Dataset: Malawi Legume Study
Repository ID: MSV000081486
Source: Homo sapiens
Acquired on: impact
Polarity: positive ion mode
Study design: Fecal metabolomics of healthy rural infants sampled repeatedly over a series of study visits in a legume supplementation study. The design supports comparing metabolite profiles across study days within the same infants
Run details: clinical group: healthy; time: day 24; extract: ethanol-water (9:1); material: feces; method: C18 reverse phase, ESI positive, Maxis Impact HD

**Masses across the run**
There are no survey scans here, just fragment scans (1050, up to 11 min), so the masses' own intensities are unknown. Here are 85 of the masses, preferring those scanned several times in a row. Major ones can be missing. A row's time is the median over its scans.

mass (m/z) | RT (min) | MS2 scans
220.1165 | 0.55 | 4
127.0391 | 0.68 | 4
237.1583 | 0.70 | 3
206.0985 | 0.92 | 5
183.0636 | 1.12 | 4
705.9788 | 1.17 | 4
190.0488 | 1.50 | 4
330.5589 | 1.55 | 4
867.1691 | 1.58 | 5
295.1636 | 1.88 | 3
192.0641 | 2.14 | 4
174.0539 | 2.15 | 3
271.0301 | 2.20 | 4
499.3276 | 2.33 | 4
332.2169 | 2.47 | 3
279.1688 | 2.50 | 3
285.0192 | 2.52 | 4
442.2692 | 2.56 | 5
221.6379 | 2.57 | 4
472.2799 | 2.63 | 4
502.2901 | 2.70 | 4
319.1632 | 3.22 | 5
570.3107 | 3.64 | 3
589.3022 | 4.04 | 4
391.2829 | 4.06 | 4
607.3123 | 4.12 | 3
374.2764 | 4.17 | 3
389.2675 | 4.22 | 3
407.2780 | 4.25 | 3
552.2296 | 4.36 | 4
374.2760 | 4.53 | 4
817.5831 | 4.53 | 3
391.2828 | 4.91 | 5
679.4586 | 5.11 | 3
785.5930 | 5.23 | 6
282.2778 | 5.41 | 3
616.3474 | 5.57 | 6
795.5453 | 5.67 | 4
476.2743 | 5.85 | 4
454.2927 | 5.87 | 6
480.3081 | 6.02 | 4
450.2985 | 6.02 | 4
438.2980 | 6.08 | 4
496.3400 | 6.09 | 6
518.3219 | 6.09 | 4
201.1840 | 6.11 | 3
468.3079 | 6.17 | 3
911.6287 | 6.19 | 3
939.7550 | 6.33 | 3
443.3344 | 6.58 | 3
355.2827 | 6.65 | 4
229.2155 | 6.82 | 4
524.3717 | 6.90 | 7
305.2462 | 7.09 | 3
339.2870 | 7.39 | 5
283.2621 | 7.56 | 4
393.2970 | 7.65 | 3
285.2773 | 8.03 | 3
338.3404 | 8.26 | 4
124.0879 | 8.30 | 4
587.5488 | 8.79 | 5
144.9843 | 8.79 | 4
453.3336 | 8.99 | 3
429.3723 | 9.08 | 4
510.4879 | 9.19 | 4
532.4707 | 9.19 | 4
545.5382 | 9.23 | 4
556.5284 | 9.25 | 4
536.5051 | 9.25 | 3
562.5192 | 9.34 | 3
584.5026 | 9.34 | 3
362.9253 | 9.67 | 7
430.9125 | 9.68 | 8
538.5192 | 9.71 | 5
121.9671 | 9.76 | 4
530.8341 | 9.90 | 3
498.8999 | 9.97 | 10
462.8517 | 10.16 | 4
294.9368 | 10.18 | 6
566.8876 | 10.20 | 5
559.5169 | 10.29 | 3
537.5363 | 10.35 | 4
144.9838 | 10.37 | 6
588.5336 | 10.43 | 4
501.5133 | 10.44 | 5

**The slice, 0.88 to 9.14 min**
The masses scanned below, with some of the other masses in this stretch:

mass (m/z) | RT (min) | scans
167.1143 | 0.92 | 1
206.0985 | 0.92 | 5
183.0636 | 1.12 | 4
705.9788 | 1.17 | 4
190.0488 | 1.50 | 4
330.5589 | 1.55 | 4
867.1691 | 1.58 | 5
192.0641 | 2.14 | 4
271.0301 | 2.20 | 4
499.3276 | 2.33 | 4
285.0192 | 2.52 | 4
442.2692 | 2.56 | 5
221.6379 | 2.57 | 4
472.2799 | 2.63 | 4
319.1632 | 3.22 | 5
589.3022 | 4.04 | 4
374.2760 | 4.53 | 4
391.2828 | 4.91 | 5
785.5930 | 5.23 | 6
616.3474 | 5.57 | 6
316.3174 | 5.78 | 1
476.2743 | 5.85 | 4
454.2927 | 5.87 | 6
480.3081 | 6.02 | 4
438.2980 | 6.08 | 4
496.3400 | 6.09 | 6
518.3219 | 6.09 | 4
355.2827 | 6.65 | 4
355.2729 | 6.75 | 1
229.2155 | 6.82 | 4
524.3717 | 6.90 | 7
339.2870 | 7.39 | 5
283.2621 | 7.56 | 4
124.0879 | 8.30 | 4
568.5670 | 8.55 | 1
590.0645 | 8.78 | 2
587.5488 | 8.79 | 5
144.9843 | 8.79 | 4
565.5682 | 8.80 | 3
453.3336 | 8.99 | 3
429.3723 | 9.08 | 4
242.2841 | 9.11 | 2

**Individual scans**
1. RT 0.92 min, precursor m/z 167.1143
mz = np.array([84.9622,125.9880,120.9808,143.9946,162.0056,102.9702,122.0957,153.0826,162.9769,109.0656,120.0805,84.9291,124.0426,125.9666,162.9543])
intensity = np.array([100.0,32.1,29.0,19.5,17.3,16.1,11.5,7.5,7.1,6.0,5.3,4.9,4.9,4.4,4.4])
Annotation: No annotation.

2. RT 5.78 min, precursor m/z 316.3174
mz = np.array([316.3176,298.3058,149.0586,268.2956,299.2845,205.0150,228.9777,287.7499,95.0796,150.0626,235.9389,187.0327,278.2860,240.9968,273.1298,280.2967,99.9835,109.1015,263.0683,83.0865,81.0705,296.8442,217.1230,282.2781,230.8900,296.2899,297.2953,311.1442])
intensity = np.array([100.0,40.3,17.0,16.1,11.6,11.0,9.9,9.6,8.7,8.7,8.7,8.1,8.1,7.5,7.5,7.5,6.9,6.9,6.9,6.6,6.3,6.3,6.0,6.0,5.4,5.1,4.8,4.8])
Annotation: Neutral losses: H2O to 298.3058, 2 H2O to 280.2967. Small ions: 109.1015 C8H13+, 83.0865 C6H11+, 81.0705 C6H9+.

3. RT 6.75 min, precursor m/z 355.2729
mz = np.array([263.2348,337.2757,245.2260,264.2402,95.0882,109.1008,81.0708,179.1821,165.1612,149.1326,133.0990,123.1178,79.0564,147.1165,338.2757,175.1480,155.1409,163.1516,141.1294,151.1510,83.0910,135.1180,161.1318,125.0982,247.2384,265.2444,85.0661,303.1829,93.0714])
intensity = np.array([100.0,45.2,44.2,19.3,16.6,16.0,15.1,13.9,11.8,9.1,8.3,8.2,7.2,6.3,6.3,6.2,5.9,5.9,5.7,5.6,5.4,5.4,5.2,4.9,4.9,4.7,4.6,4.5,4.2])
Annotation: Small ions: 149.1326 C11H17+, 147.1165 C11H15+, 135.1180 C10H15+, 123.1178 C9H15+, 109.1008 C8H13+, 81.0708 C6H9+.

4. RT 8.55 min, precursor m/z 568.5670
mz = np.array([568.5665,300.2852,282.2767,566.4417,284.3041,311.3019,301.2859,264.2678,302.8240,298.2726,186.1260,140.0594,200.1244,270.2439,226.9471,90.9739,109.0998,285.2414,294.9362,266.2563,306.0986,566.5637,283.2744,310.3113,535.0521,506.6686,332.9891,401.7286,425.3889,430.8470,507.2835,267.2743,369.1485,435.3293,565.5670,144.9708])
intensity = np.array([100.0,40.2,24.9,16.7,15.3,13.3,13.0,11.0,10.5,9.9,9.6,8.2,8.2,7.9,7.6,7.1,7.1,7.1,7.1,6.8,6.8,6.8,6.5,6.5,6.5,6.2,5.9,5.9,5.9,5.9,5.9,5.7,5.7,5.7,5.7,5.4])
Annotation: Ion formula probably C36H74NO3+. A better scan would help confirm this.

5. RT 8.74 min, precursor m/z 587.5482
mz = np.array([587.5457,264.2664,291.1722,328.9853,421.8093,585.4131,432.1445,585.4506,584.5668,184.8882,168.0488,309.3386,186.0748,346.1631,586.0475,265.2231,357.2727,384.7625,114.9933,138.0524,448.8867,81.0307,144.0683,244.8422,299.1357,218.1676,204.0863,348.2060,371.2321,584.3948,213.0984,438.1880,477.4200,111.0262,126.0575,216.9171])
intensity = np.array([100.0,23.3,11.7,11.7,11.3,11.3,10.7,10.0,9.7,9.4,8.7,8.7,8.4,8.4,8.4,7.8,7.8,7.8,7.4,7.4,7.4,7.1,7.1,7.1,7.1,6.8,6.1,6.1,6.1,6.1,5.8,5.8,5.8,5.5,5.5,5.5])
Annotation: Ion formula probably C36H72N2NaO2+. Another ion of the same compound would help confirm this.

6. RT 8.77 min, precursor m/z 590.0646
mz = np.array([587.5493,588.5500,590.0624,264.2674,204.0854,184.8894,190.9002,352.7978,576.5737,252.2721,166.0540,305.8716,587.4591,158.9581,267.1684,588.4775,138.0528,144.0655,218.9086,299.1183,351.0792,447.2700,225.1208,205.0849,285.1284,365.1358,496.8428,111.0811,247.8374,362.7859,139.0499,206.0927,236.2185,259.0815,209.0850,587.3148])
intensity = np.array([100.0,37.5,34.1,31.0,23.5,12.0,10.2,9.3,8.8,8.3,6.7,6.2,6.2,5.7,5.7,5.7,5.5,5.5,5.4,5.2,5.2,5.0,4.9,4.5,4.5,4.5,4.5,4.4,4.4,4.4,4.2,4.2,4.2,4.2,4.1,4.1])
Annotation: Reads as inorganic or metal-containing ion. A better scan would help confirm this. (p = 0.78)

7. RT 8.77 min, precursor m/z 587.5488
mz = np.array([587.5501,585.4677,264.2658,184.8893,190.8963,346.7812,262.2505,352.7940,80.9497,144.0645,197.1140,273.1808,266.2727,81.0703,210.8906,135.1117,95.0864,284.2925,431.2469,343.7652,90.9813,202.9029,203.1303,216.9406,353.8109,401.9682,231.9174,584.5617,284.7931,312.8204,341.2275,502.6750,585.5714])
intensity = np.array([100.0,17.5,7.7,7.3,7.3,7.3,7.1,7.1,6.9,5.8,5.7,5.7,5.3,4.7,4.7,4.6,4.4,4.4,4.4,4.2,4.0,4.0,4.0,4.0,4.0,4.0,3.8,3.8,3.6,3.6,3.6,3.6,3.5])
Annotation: Ion formula probably C36H72N2NaO2+. Another ion of the same compound would help confirm this.

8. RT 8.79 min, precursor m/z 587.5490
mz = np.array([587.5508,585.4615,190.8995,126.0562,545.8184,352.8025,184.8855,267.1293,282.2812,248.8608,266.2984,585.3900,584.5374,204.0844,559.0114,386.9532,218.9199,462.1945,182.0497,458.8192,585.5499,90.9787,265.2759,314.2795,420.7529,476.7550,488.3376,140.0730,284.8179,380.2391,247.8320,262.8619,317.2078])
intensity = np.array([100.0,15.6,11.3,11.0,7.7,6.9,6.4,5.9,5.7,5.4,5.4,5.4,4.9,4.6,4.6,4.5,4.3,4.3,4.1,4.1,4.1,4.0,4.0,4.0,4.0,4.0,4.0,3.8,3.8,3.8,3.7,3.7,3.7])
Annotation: Ion formula probably C36H72N2NaO2+. Another ion of the same compound would help confirm this.

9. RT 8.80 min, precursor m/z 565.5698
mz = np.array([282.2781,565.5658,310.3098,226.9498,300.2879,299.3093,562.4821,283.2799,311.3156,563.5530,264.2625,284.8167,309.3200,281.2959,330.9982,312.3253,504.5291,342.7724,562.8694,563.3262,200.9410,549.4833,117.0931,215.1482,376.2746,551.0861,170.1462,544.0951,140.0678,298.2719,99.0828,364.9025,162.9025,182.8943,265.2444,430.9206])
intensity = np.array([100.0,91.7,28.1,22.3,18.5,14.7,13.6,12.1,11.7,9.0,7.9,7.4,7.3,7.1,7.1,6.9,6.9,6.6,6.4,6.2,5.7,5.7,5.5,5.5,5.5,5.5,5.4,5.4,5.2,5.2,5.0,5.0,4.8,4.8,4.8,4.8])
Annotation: [M+H]+ of C36H72N2O2; probably N-[2-(hexadecanoylamino)ethyl]octadecanamide, CCCCCCCCCCCCCCCCCC(=O)NCCNC(=O)CCCCCCCCCCCCCCC or a near isomer. A better scan would help confirm this. (p = 0.74).
Annotated peaks: m/z 281.2959 C18H37N2+; m/z 282.2781 C18H36NO+; m/z 298.2719 C18H36NO2+; m/z 300.2879 C18H38NO2+; m/z 310.3098 C20H40NO+; m/z 312.3253 C20H42NO+; m/z 565.5658 C36H73N2O2+ precursor

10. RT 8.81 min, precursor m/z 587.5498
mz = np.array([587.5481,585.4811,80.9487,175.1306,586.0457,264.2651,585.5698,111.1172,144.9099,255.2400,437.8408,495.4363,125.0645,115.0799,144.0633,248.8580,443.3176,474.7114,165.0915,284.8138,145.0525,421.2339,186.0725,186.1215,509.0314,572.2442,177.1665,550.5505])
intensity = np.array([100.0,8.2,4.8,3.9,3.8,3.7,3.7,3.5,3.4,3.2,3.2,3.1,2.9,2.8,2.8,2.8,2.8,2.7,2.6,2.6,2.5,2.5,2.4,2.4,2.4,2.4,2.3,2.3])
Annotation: Comes out with scan 9, and the two masses fit one molecule, C36H72N2O2, as [M+H]+ there and [M+Na]+ here. So this ion is probably C36H72N2NaO2+.

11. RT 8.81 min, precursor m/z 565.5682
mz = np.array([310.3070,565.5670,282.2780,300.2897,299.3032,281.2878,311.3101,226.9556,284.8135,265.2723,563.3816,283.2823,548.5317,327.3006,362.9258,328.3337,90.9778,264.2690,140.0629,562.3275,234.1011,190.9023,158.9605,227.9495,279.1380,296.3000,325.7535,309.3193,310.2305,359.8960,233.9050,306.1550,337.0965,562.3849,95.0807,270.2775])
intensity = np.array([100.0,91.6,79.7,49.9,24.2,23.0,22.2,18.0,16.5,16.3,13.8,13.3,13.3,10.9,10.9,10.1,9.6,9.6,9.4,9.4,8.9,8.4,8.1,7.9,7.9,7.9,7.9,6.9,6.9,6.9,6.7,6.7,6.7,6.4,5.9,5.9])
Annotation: Ion formula probably C36H73N2O2+. A better scan would help confirm this.

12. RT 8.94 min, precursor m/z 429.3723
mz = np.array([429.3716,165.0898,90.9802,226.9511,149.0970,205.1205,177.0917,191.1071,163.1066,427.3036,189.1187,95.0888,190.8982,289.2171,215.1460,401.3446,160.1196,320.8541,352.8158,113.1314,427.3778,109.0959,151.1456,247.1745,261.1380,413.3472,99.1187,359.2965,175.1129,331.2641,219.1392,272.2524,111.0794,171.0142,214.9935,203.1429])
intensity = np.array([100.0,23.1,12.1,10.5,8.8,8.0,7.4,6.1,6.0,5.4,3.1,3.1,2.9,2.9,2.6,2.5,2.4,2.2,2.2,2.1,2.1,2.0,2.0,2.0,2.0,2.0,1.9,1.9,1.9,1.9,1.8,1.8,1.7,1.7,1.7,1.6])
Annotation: Ion formula probably C29H49O2+.

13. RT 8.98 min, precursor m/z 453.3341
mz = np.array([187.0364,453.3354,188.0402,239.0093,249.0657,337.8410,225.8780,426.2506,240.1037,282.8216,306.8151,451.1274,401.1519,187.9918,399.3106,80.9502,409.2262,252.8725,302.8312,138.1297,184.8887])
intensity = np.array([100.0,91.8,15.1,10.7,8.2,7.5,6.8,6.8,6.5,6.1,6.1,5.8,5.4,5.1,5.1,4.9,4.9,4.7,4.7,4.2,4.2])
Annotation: Ion formula probably C30H45O3+. A better scan would help confirm this. Some main peaks are unassigned, so the spectrum may be mixed.

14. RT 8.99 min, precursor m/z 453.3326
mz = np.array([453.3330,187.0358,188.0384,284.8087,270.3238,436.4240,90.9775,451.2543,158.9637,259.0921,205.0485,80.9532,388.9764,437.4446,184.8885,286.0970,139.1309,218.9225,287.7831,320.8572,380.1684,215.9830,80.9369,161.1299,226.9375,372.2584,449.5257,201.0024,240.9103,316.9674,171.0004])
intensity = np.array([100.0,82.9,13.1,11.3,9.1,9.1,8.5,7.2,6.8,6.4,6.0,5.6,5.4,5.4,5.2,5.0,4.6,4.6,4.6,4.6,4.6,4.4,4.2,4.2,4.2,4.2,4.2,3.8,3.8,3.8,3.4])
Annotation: Ion formula probably C30H45O3+. A better scan would help confirm this.

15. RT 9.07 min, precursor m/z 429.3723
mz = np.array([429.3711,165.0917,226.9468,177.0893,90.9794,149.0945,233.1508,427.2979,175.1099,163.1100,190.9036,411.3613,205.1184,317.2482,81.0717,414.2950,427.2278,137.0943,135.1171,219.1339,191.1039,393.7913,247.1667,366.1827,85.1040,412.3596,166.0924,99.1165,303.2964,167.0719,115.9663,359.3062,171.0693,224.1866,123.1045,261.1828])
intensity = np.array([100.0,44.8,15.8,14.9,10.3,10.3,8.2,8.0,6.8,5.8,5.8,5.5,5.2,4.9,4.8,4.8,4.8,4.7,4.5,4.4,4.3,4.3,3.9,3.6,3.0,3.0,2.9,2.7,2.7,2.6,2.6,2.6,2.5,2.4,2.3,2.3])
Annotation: Composition C29H49O2+; not identified further.

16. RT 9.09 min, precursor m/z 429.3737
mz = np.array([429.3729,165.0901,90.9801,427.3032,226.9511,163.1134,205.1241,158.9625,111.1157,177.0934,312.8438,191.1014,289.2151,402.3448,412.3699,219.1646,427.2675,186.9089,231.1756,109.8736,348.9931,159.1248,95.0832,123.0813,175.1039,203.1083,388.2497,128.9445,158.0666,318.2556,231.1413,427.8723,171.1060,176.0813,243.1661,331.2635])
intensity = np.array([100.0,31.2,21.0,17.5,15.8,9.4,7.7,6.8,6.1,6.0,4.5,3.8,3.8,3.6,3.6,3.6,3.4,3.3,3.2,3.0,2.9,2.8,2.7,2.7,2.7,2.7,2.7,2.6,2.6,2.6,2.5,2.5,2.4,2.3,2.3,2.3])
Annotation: Ion formula probably C29H49O2+.

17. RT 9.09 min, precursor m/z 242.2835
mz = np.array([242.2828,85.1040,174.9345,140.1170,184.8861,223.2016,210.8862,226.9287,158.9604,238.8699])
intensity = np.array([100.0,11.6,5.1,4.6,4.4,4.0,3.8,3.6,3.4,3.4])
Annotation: Ion formula probably C16H36N+.

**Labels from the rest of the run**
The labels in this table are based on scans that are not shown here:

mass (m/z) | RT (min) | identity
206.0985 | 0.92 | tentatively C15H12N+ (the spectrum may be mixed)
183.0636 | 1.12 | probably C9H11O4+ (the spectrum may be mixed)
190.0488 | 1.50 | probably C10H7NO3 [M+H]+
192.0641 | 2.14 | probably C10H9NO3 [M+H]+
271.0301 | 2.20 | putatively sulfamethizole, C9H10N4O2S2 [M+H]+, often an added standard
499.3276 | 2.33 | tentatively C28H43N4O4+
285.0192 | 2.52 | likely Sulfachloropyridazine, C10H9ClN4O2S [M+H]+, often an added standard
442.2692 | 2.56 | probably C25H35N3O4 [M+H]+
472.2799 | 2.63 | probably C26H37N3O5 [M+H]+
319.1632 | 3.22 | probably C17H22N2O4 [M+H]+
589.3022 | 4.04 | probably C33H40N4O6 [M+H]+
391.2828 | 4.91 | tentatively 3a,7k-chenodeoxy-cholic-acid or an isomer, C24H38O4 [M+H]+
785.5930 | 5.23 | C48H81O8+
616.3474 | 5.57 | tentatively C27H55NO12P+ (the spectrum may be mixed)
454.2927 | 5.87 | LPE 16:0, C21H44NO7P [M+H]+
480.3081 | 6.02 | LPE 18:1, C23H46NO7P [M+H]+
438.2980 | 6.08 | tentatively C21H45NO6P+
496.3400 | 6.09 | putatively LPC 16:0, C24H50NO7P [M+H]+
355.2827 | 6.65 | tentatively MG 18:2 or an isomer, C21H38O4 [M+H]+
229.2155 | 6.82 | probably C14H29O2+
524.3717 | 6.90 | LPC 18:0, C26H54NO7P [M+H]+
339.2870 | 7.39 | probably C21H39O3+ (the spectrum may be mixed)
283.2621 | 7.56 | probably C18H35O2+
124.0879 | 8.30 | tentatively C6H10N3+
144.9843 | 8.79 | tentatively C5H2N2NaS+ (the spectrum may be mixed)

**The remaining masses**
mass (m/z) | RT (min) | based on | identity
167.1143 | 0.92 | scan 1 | unknown
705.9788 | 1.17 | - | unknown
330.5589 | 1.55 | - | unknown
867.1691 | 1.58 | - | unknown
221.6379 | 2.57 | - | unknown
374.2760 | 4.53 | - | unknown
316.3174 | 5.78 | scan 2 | unknown
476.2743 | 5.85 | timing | probably [M+Na]+ of the molecule that gives 454.2927 (LPE 16:0)
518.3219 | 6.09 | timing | probably [M+Na]+ of the molecule that gives 496.3400 (putatively LPC 16:0)
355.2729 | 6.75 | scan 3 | unknown
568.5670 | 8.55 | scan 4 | tentatively C36H74NO3+
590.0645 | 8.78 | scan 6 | probably an inorganic or metal-containing ion
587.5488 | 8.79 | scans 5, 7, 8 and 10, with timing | probably [M+Na]+ of the molecule that gives 565.5682 (likely N-[2-(hexadecanoylamino)ethyl]octadecanamide or an isomer), usually a lab contaminant
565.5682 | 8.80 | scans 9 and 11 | likely N-[2-(hexadecanoylamino)ethyl]octadecanamide or an isomer, C36H72N2O2 [M+H]+, usually a lab contaminant
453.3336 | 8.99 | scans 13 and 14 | tentatively C30H45O3+ (the spectrum may be mixed)
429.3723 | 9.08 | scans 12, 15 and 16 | tentatively C29H49O2+
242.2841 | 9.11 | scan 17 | tentatively C16H36N+

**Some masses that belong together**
- At 5.87 min, 2 masses probably come from one molecule, LPE 16:0 (C21H44NO7P): 454.2927 [M+H]+ and 476.2743 [M+Na]+.
- At 6.09 min, 2 masses probably come from one molecule, putatively LPC 16:0 (C24H50NO7P): 496.3400 [M+H]+ and 518.3219 [M+Na]+.
- At 8.80 min, 2 masses probably come from one molecule, likely N-[2-(hexadecanoylamino)ethyl]octadecanamide or an isomer (C36H72N2O2), usually a lab contaminant: 565.5682 [M+H]+ and 587.5488 [M+Na]+.